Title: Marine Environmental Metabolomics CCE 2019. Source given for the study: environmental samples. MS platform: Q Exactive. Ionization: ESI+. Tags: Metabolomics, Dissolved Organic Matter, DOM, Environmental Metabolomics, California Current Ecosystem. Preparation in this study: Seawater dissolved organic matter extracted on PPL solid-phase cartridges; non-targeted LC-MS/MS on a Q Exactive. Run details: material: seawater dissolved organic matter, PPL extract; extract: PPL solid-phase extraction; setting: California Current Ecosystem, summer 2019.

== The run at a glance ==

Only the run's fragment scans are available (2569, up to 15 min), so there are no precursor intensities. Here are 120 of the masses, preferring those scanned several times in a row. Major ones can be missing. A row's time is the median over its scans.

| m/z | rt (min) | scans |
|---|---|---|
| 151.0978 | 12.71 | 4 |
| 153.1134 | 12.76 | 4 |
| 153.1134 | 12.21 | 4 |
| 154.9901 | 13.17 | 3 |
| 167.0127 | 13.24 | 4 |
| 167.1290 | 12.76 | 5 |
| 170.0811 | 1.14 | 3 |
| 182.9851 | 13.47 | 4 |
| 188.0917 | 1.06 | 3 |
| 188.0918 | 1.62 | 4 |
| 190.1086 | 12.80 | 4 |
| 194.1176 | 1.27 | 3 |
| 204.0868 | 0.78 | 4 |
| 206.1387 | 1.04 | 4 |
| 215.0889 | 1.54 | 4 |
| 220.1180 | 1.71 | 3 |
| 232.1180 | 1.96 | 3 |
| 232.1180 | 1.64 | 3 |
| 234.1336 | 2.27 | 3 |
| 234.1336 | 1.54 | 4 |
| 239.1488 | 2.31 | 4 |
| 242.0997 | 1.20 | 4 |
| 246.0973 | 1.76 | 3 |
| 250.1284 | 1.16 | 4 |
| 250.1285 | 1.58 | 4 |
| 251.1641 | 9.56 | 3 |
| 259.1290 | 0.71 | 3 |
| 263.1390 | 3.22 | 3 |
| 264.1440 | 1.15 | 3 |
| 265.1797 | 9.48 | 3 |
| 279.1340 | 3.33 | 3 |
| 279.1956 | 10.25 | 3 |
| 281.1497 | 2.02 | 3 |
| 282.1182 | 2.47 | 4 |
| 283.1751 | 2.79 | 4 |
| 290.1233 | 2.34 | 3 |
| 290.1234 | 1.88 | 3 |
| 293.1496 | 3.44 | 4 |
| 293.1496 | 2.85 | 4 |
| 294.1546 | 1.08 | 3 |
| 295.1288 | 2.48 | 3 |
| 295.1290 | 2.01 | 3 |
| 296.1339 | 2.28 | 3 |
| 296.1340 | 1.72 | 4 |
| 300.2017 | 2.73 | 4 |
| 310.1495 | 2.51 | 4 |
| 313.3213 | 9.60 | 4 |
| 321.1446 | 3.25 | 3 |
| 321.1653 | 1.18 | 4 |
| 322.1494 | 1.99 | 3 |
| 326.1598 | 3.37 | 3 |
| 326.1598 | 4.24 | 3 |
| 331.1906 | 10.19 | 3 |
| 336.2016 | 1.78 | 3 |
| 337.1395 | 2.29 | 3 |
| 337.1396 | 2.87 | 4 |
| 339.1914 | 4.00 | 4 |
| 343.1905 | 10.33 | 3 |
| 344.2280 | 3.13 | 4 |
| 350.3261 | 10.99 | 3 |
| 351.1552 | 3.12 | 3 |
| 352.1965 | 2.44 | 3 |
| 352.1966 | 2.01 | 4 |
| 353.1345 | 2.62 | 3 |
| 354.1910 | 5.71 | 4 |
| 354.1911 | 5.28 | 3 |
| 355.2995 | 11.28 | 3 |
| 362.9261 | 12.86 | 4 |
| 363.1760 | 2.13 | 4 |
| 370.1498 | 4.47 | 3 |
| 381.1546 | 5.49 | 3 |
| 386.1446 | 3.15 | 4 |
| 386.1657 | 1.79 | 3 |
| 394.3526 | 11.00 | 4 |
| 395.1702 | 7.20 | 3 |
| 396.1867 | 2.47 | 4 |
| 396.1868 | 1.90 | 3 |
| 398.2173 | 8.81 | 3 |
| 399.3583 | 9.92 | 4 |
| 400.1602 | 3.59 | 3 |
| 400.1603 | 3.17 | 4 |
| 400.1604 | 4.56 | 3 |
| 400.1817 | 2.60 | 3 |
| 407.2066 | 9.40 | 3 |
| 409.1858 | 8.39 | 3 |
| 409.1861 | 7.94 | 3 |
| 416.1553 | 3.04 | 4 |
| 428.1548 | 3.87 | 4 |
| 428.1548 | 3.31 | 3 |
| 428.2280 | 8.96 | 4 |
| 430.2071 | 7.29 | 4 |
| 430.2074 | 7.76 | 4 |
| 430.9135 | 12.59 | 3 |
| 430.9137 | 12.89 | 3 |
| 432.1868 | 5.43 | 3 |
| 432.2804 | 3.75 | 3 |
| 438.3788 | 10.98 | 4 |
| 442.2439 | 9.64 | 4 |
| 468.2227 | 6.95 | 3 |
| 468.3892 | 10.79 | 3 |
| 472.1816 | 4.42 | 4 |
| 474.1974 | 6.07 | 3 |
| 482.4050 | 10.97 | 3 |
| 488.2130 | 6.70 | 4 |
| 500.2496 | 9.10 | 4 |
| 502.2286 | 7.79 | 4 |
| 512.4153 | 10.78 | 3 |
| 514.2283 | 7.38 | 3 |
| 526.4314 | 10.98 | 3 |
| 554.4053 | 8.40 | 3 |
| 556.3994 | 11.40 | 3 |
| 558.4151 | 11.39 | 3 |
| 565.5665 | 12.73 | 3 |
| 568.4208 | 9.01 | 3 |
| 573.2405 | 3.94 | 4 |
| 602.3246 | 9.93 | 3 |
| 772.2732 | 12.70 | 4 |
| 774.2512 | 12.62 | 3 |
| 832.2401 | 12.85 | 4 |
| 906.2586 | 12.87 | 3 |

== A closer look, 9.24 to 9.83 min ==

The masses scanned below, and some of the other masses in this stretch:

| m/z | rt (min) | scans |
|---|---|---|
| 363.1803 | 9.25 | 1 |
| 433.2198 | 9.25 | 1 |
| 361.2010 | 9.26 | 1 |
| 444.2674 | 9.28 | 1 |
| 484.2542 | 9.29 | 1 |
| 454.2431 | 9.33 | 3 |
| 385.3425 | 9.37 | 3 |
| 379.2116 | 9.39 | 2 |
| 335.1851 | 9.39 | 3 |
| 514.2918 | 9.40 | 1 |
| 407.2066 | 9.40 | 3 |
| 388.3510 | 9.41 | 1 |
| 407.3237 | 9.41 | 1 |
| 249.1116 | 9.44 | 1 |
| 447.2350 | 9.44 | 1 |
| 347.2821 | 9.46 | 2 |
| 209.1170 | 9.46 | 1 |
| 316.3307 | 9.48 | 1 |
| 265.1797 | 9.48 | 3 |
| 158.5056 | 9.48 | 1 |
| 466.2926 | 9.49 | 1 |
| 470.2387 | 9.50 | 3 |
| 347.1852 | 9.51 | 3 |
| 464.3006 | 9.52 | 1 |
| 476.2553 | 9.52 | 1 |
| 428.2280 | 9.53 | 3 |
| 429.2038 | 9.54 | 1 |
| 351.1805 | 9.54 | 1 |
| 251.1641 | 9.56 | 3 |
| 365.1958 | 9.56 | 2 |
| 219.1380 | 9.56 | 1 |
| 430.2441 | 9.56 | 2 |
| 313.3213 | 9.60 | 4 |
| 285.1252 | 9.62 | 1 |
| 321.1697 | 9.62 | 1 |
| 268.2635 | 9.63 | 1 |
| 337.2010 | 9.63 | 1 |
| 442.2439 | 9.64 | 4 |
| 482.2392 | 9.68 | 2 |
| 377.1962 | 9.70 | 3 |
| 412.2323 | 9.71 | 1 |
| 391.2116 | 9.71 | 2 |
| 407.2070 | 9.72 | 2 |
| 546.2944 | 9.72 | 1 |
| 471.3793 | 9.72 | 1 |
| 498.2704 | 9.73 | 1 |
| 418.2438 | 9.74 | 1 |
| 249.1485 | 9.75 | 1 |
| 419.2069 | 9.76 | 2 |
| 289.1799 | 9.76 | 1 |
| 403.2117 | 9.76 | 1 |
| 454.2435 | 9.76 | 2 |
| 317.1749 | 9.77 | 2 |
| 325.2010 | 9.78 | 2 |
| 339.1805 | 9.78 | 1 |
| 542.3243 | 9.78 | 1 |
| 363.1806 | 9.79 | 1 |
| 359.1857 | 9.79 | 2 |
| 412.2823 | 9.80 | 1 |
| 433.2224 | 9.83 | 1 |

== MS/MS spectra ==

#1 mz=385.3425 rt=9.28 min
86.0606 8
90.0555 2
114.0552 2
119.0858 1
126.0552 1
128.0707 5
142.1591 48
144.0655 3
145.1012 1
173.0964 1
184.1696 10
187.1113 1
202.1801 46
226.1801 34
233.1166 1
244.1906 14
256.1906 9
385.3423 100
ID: Likely formula C22H44N2O3 ([M+H]+, ion C22H45N2O3+). Confidence 0.93.
Peaks:
  86.0606 = C4H8NO+
  90.0555 = C3H8NO2+
  128.0707 = C6H10NO2+
  142.1591 = C9H20N+
  144.0655 = C6H10NO3+
  184.1696 = C11H22NO+
  202.1801 = C11H24NO2+
  226.1801 = C13H24NO2+
  244.1906 = C13H26NO3+
  256.1906 = C14H26NO3+
  385.3423 = precursor

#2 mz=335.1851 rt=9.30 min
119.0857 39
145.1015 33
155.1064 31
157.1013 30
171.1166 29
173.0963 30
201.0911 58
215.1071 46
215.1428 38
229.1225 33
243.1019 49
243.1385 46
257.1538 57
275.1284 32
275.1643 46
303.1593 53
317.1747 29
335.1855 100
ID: Composition C19H27O5+; not identified further. Confidence 1.00.
Peaks:
  119.0857 = C9H11+
  145.1015 = C11H13+
  155.1064 = C9H15O2+
  157.1013 = C12H13+
  171.1166 = C13H15+
  173.0963 = C12H13O+
  201.0911 = C13H13O2+
  215.1071 = C14H15O2+
  215.1428 = C15H19O+
  229.1225 = C15H17O2+
  243.1385 = C16H19O2+ loss of C3H8O3
  257.1538 = C17H21O2+ loss of C2H6O3
  275.1284 = C16H19O4+ loss of C3H8O
  275.1643 = C17H23O3+ loss of C2H4O2
  303.1593 = C18H23O4+ loss of CH4O
  317.1747 = C19H25O4+ loss of H2O
  335.1855 = precursor

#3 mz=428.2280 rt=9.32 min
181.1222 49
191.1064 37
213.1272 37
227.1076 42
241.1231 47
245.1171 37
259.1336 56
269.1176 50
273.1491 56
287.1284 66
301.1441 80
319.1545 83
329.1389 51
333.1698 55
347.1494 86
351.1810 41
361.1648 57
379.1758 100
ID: Likely formula C21H30O8 ([M+NH4]+, ion C21H34NO8+). Confidence 0.93.
Peaks:
  181.1222 = C11H17O2+
  191.1064 = C12H15O2+
  213.1272 = C15H17O+
  227.1076 = C15H15O2+
  301.1441 = C18H21O4+
  319.1545 = C18H23O5+
  329.1389 = C19H21O5+
  333.1698 = C19H25O5+
  347.1494 = C19H23O6+
  351.1810 = C19H27O6+ loss of C2H7NO2
  361.1648 = C20H25O6+
  379.1758 = C20H27O7+

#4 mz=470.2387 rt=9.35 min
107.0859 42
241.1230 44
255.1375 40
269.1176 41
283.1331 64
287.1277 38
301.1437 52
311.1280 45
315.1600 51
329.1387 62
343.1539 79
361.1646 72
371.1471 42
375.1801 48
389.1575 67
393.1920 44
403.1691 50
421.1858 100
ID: Likely formula C23H32O9 ([M+NH4]+, ion C23H36NO9+). Confidence 0.96.
Peaks:
  107.0859 = C8H11+
  241.1230 = C16H17O2+
  343.1539 = C20H23O5+
  361.1646 = C20H25O6+
  375.1801 = C21H27O6+
  393.1920 = C21H29O7+ loss of C2H7NO2
  421.1858 = C22H29O8+

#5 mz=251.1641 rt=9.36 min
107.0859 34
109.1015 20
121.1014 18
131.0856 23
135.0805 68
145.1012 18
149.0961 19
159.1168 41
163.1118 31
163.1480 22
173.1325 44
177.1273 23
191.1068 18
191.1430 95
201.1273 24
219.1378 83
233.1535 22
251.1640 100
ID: Likely formula C15H22O3 ([M+H]+, ion C15H23O3+). Confidence 0.97.
Peaks:
  107.0859 = C8H11+
  109.1015 = C8H13+
  121.1014 = C9H13+
  131.0856 = C10H11+
  135.0805 = C9H11O+
  145.1012 = C11H13+
  149.0961 = C10H13O+
  159.1168 = C12H15+ loss of C3H8O3
  163.1118 = C11H15O+ loss of C4H8O2
  163.1480 = C12H19+ loss of C3H4O3
  173.1325 = C13H17+ loss of C2H6O3
  177.1273 = C12H17O+ loss of C3H6O2
  191.1068 = C12H15O2+ loss of C3H8O
  191.1430 = C13H19O+ loss of C2H4O2
  201.1273 = C14H17O+
  219.1378 = C14H19O2+ loss of CH4O
  233.1535 = C15H21O2+ loss of H2O
  251.1640 = precursor

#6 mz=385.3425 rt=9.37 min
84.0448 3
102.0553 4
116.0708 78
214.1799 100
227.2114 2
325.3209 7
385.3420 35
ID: Likely formula C22H44N2O3 ([M+H]+, ion C22H45N2O3+). Confidence 0.99.
Peaks:
  116.0708 = C5H10NO2+
  214.1799 = C12H24NO2+
  385.3420 = precursor

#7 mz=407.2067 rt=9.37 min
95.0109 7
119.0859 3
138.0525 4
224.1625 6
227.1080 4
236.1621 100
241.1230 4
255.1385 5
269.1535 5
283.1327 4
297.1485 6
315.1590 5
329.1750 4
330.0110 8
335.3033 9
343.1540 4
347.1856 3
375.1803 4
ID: Likely formula C22H30O7 ([M+H]+, ion C22H31O7+). Confidence 0.86.
Peaks:
  241.1230 = C16H17O2+
  255.1385 = C17H19O2+
  269.1535 = C18H21O2+
  297.1485 = C19H21O3+
  315.1590 = C19H23O4+ loss of C3H8O3
  329.1750 = C20H25O4+ loss of C2H6O3
  343.1540 = C20H23O5+
  375.1803 = C21H27O6+ loss of CH4O

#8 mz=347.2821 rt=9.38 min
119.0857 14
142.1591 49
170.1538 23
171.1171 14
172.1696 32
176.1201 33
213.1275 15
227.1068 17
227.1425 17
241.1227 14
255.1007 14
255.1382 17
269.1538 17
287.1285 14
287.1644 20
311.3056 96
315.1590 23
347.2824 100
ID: Mass differences fit HCl to 311.3056. By mass alone: 142.1591 C9H20N+, 119.0857 C9H11+.

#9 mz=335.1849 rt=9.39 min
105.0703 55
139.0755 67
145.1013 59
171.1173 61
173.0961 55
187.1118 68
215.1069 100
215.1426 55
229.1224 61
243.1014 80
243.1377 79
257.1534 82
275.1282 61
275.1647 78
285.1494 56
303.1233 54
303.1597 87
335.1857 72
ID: Composition C19H27O5+; not identified further. Confidence 1.00.
Peaks:
  105.0703 = C8H9+
  139.0755 = C8H11O2+
  145.1013 = C11H13+
  171.1173 = C13H15+
  173.0961 = C12H13O+
  187.1118 = C13H15O+
  215.1069 = C14H15O2+
  229.1224 = C15H17O2+
  243.1377 = C16H19O2+ loss of C3H8O3
  257.1534 = C17H21O2+ loss of C2H6O3
  275.1282 = C16H19O4+ loss of C3H8O
  275.1647 = C17H23O3+ loss of C2H4O2
  285.1494 = C18H21O3+
  303.1597 = C18H23O4+ loss of CH4O
  335.1857 = precursor

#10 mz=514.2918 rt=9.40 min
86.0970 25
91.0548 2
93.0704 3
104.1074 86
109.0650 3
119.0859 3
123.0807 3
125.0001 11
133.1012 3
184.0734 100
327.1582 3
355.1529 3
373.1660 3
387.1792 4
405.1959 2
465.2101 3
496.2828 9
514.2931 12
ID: lysophosphatidylcholine; LPC 18:5; C26H44NO7P; [M+H]+. Double-bond position and branching are not determined.
Peaks:
  86.0970 = C5H12N+
  104.1074 = C5H14NO+
  125.0001 = C2H6O4P+
  184.0734 = C5H15NO4P+
  496.2828 = C26H43NO6P+ loss of H2O
  514.2931 = precursor

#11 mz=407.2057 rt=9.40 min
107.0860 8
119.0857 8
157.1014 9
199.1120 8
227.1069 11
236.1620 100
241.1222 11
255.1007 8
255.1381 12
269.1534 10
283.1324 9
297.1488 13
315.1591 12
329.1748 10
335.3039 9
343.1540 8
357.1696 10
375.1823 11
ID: Likely formula C22H30O7 ([M+H]+, ion C22H31O7+). Confidence 0.85.
Peaks:
  107.0860 = C8H11+
  119.0857 = C9H11+
  157.1014 = C12H13+
  199.1120 = C14H15O+
  227.1069 = C15H15O2+
  241.1222 = C16H17O2+
  255.1381 = C17H19O2+
  269.1534 = C18H21O2+
  297.1488 = C19H21O3+
  315.1591 = C19H23O4+ loss of C3H8O3
  329.1748 = C20H25O4+ loss of C2H6O3
  343.1540 = C20H23O5+
  357.1696 = C21H25O5+
  375.1823 = C21H27O6+ loss of CH4O

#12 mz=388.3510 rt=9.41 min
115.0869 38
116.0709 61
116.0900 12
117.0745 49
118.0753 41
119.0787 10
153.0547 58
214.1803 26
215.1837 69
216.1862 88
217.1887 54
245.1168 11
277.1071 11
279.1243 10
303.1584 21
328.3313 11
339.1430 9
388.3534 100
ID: Mass differences fit C2H4O2 to 328.3313. By mass alone: 116.0709 C5H10NO2+, 115.0869 C5H11N2O+.

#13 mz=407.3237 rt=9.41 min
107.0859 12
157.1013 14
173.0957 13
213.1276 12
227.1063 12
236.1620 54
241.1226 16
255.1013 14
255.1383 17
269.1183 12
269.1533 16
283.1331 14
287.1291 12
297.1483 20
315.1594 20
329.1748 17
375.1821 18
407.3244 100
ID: Comes out with scan 1, and the two masses fit one molecule, C22H44N2O3, as [M+H]+ there and [M+Na]+ here. The ion is then C22H44N2NaO3+.

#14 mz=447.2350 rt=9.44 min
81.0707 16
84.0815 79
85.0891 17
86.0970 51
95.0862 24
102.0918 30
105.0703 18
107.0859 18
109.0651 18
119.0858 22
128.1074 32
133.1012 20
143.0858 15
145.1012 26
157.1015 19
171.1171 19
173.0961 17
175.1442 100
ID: Tentative formulas, best first: C20H35N2O9+, score 0.12. By mass alone: 171.1171 C13H15+, 157.1015 C12H13+, 145.1012 C11H13+, 143.0858 C11H11+, 133.1012 C10H13+, 128.1074 C7H14NO+, 119.0858 C9H11+, 109.0651 C7H9O+, 107.0859 C8H11+, 105.0703 C8H9+, 102.0918 C5H12NO+, 95.0862 C7H11+, 86.0970 C5H12N+, 84.0815 C5H10N+, 81.0707 C6H9+. Often a marker: 86.0970 (leucine or isoleucine immonium), 84.0815 (lysine or pipecolate immonium); isomers are possible.

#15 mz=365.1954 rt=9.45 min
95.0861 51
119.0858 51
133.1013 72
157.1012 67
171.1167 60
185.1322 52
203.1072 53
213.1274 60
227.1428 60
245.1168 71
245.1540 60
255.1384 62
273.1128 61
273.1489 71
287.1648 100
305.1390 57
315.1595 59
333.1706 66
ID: Composition C20H29O6+; not identified further. Confidence 1.00.
Peaks:
  95.0861 = C7H11+
  119.0858 = C9H11+
  133.1013 = C10H13+
  157.1012 = C12H13+
  171.1167 = C13H15+
  185.1322 = C14H17+
  203.1072 = C13H15O2+
  213.1274 = C15H17O+
  227.1428 = C16H19O+
  245.1540 = C16H21O2+
  255.1384 = C17H19O2+
  273.1489 = C17H21O3+ loss of C3H8O3
  287.1648 = C18H23O3+ loss of C2H6O3
  305.1390 = C17H21O5+ loss of C3H8O
  315.1595 = C19H23O4+
  333.1706 = C19H25O5+ loss of CH4O

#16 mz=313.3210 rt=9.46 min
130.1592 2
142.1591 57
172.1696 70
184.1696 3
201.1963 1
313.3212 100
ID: Likely formula C19H40N2O ([M+H]+, ion C19H41N2O+). Confidence 1.00.
Structure candidates for C19H40N2O [M+H]+, most likely first:
  CCCCCCCCNCCC(=O)NCCCCCCCC (in silico), p=10%
  other, p=90%
Peaks:
  142.1591 = C9H20N+
  172.1696 = C10H22NO+
  184.1696 = C11H22NO+
  313.3212 = precursor

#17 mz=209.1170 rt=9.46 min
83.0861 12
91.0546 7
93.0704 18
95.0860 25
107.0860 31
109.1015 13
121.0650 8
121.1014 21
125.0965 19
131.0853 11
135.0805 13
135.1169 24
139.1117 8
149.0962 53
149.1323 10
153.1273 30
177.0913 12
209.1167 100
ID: Composition C12H17O3+; not identified further. Confidence 1.00.
Peaks:
  83.0861 = C6H11+
  91.0546 = C7H7+
  93.0704 = C7H9+
  95.0860 = C7H11+
  107.0860 = C8H11+
  109.1015 = C8H13+
  121.0650 = C8H9O+ loss of C4H8O2
  121.1014 = C9H13+ loss of C3H4O3
  125.0965 = C8H13O+ loss of C4H4O2
  131.0853 = C10H11+ loss of C2H6O3
  135.0805 = C9H11O+ loss of C3H6O2
  135.1169 = C10H15+ loss of C2H2O3
  139.1117 = C9H15O+ loss of C3H2O2
  149.0962 = C10H13O+ loss of C2H4O2
  153.1273 = C10H17O+ loss of C2O2
  177.0913 = C11H13O2+ loss of CH4O
  209.1167 = precursor

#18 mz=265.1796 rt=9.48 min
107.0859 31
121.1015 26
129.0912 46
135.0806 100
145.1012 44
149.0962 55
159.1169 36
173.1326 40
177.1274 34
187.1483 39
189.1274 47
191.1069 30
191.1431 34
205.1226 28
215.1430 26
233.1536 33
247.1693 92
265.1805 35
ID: Composition C16H25O3+; not identified further. Confidence 1.00.
Peaks:
  107.0859 = C8H11+
  121.1015 = C9H13+
  129.0912 = C7H13O2+
  135.0806 = C9H11O+
  145.1012 = C11H13+
  149.0962 = C10H13O+
  159.1169 = C12H15+
  173.1326 = C13H17+ loss of C3H8O3
  177.1274 = C12H17O+ loss of C4H8O2
  187.1483 = C14H19+ loss of C2H6O3
  189.1274 = C13H17O+ loss of C3H8O2
  191.1069 = C12H15O2+ loss of C4H10O
  191.1431 = C13H19O+ loss of C3H6O2
  205.1226 = C13H17O2+ loss of C3H8O
  215.1430 = C15H19O+
  233.1536 = C15H21O2+ loss of CH4O
  247.1693 = C16H23O2+ loss of H2O
  265.1805 = precursor

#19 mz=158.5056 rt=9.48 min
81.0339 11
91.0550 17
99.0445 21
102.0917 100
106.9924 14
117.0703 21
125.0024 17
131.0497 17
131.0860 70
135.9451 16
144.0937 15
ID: Not annotated.

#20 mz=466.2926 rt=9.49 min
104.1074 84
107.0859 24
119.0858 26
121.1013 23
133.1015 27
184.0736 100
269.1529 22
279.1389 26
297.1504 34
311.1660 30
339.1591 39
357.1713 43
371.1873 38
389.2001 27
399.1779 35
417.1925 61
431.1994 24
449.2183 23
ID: LPC 14:1, C22H44NO7P, [M+H]+; lysophosphatidylcholine by its class-specific fragments.
Peaks:
  104.1074 = C5H14NO+
  107.0859 = C8H11+
  119.0858 = C9H11+
  121.1013 = C9H13+
  133.1015 = C10H13+
  184.0736 = C5H15NO4P+
  269.1529 = C11H26O5P+
  339.1591 = C14H28O7P+

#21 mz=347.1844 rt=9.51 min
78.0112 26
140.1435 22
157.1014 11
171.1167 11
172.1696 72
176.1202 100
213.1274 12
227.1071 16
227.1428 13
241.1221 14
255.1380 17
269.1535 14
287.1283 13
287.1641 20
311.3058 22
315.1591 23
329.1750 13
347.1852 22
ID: Composition C20H27O5+; not identified further. Confidence 1.00.
Peaks:
  157.1014 = C12H13+
  171.1167 = C13H15+
  176.1202 = C12H16O+•
  213.1274 = C15H17O+
  227.1071 = C15H15O2+
  227.1428 = C16H19O+
  241.1221 = C16H17O2+
  255.1380 = C17H19O2+ loss of C3H8O3
  269.1535 = C18H21O2+ loss of C2H6O3
  287.1283 = C17H19O4+ loss of C3H8O
  287.1641 = C18H23O3+ loss of C2H4O2
  315.1591 = C19H23O4+ loss of CH4O
  329.1750 = C20H25O4+ loss of H2O
  347.1852 = precursor

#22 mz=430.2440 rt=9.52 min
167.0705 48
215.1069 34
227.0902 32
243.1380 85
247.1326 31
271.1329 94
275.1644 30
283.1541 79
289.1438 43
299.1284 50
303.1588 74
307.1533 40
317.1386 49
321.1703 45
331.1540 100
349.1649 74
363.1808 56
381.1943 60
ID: Likely calcium adduct ion: CaC16H39N4O5Na+. Confidence 0.61.

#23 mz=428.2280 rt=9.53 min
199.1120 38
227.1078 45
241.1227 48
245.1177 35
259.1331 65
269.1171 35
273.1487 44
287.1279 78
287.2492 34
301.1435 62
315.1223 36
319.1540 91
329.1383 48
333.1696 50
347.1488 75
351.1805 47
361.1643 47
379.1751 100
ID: Likely formula C21H30O8 ([M+NH4]+, ion C21H34NO8+). Confidence 0.97.
Peaks:
  199.1120 = C14H15O+
  227.1078 = C15H15O2+
  301.1435 = C18H21O4+
  315.1223 = C18H19O5+
  319.1540 = C18H23O5+
  329.1383 = C19H21O5+
  333.1696 = C19H25O5+
  347.1488 = C19H23O6+
  351.1805 = C19H27O6+ loss of C2H7NO2
  361.1643 = C20H25O6+
  379.1751 = C20H27O7+

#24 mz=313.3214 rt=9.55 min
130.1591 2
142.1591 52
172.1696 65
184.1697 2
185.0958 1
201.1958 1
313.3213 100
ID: Likely formula C19H40N2O ([M+H]+, ion C19H41N2O+). Confidence 1.00. Class: Carboxylic acids and derivatives.
Structure candidates for C19H40N2O [M+H]+, most likely first:
  CCCCCCCCNCCC(=O)NCCCCCCCC (in silico), p=10%
  other, p=90%
Peaks:
  142.1591 = C9H20N+
  172.1696 = C10H22NO+
  313.3213 = precursor

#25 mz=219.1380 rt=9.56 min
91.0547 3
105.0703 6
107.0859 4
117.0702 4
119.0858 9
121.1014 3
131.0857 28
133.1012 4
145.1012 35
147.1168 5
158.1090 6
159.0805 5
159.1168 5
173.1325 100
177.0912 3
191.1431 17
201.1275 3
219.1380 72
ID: Composition C14H19O2+; not identified further. Confidence 1.00.
Peaks:
  105.0703 = C8H9+
  107.0859 = C8H11+
  119.0858 = C9H11+
  131.0857 = C10H11+ loss of C4H8O2
  133.1012 = C10H13+ loss of C4H6O2
  145.1012 = C11H13+ loss of C3H6O2
  147.1168 = C11H15+ loss of C3H4O2
  159.0805 = C11H11O+ loss of C3H8O
  159.1168 = C12H15+ loss of C2H4O2
  173.1325 = C13H17+ loss of CH2O2
  191.1431 = C13H19O+ loss of CO
  219.1380 = precursor

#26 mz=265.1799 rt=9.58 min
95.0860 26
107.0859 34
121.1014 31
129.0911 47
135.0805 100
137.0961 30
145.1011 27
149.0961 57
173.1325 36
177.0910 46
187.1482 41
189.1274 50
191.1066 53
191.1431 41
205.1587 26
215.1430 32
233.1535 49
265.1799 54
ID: Composition C16H25O3+; not identified further. Confidence 1.00.
Peaks:
  95.0860 = C7H11+
  107.0859 = C8H11+
  121.1014 = C9H13+
  129.0911 = C7H13O2+
  135.0805 = C9H11O+
  137.0961 = C9H13O+
  145.1011 = C11H13+
  149.0961 = C10H13O+
  173.1325 = C13H17+ loss of C3H8O3
  177.0910 = C11H13O2+ loss of C5H12O
  187.1482 = C14H19+ loss of C2H6O3
  189.1274 = C13H17O+ loss of C3H8O2
  191.1066 = C12H15O2+ loss of C4H10O
  191.1431 = C13H19O+ loss of C3H6O2
  205.1587 = C14H21O+ loss of C2H4O2
  215.1430 = C15H19O+
  233.1535 = C15H21O2+ loss of CH4O
  265.1799 = precursor

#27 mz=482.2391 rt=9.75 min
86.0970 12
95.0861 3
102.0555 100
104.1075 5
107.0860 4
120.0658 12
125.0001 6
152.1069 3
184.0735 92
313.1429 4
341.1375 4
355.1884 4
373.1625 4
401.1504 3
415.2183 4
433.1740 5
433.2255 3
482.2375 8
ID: By mass alone: 120.0658 C4H10NO3+, 104.1075 C5H14NO+, 102.0555 C4H8NO2+, 86.0970 C5H12N+.

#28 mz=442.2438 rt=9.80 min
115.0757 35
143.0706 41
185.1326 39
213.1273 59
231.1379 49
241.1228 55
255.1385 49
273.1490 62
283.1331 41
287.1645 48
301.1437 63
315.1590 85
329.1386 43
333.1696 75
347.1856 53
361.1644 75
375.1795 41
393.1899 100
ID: Likely formula C22H32O8 ([M+NH4]+, ion C22H36NO8+). Confidence 0.96.
Peaks:
  115.0757 = C6H11O2+
  143.0706 = C7H11O3+
  185.1326 = C14H17+
  213.1273 = C15H17O+
  231.1379 = C15H19O2+
  241.1228 = C16H17O2+
  315.1590 = C19H23O4+
  329.1386 = C19H21O5+
  333.1696 = C19H25O5+
  347.1856 = C20H27O5+
  361.1644 = C20H25O6+

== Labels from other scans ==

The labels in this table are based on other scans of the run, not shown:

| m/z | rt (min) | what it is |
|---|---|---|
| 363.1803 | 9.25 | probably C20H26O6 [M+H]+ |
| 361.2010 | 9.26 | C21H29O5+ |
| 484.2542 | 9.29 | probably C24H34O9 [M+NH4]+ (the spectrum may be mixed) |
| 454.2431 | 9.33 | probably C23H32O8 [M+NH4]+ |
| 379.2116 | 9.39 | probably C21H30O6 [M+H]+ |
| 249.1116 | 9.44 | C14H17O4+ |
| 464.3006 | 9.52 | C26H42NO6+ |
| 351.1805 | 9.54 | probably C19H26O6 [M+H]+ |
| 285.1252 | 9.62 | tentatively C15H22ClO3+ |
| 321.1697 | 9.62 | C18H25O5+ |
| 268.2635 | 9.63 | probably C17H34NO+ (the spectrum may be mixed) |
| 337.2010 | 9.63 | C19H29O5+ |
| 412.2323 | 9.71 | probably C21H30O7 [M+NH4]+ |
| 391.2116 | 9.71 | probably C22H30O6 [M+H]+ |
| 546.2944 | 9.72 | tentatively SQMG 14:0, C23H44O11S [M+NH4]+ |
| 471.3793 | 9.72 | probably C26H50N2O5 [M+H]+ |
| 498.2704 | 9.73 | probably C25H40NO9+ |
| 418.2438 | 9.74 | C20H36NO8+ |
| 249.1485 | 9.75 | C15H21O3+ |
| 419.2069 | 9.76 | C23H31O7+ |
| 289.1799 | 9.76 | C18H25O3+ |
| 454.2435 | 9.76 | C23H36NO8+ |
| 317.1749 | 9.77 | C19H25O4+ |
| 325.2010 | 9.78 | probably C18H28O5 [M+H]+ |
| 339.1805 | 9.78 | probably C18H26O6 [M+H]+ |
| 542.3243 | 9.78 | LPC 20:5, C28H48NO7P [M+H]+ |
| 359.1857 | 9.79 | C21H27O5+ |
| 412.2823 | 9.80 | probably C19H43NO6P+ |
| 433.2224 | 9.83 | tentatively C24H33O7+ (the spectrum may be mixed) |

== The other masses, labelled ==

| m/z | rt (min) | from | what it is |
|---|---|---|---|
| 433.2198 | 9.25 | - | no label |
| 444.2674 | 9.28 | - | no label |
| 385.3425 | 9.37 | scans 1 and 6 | probably C22H44N2O3 [M+H]+ |
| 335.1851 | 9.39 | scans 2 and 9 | C19H27O5+ |
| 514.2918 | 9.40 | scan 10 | LPC 18:5, C26H44NO7P [M+H]+ |
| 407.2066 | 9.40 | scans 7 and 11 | probably C22H30O7 [M+H]+ |
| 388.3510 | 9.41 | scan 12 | no label |
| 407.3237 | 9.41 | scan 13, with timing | probably [M+Na]+ of the molecule that gives 385.3425 (C22H44N2O3) |
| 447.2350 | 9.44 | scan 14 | no label |
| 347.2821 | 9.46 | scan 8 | no label |
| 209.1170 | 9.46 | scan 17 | C12H17O3+ |
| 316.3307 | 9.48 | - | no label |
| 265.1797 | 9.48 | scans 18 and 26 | C16H25O3+ |
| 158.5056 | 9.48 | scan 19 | no label |
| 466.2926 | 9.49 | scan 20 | LPC 14:1, C22H44NO7P [M+H]+ |
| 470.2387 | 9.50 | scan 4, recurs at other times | probably C23H32O9 [M+NH4]+ (perhaps background, or a peak's tail) |
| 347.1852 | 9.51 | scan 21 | C20H27O5+ |
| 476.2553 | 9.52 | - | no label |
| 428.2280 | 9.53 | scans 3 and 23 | probably C21H30O8 [M+NH4]+ |
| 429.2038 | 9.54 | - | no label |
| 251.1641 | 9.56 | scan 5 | probably C15H22O3 [M+H]+ |
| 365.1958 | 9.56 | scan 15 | C20H29O6+ |
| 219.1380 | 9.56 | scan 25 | C14H19O2+ |
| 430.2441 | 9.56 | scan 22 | probably a calcium adduct ion |
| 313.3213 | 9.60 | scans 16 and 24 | probably C19H40N2O [M+H]+ |
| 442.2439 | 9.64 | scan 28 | probably C22H32O8 [M+NH4]+ |
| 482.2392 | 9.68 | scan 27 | no label |
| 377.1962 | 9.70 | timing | probably [M+H-H2O]+ of the molecule that gives 412.2323 (C21H30O7) |
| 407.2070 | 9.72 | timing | probably [M+H-H2O]+ of the molecule that gives 442.2439 (C22H32O8) |
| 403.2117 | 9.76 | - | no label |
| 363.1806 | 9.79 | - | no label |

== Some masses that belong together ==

- At 9.37 min, 2 masses probably come from one molecule, C22H44N2O3: 385.3425 [M+H]+ and 407.3237 [M+Na]+.
- At 9.64 min, 2 masses probably come from one molecule, C22H32O8: 442.2439 [M+NH4]+ and 407.2070 [M+H-H2O]+.
- At 9.71 min, 2 masses probably come from one molecule, C21H30O7: 412.2323 [M+NH4]+ and 377.1962 [M+H-H2O]+.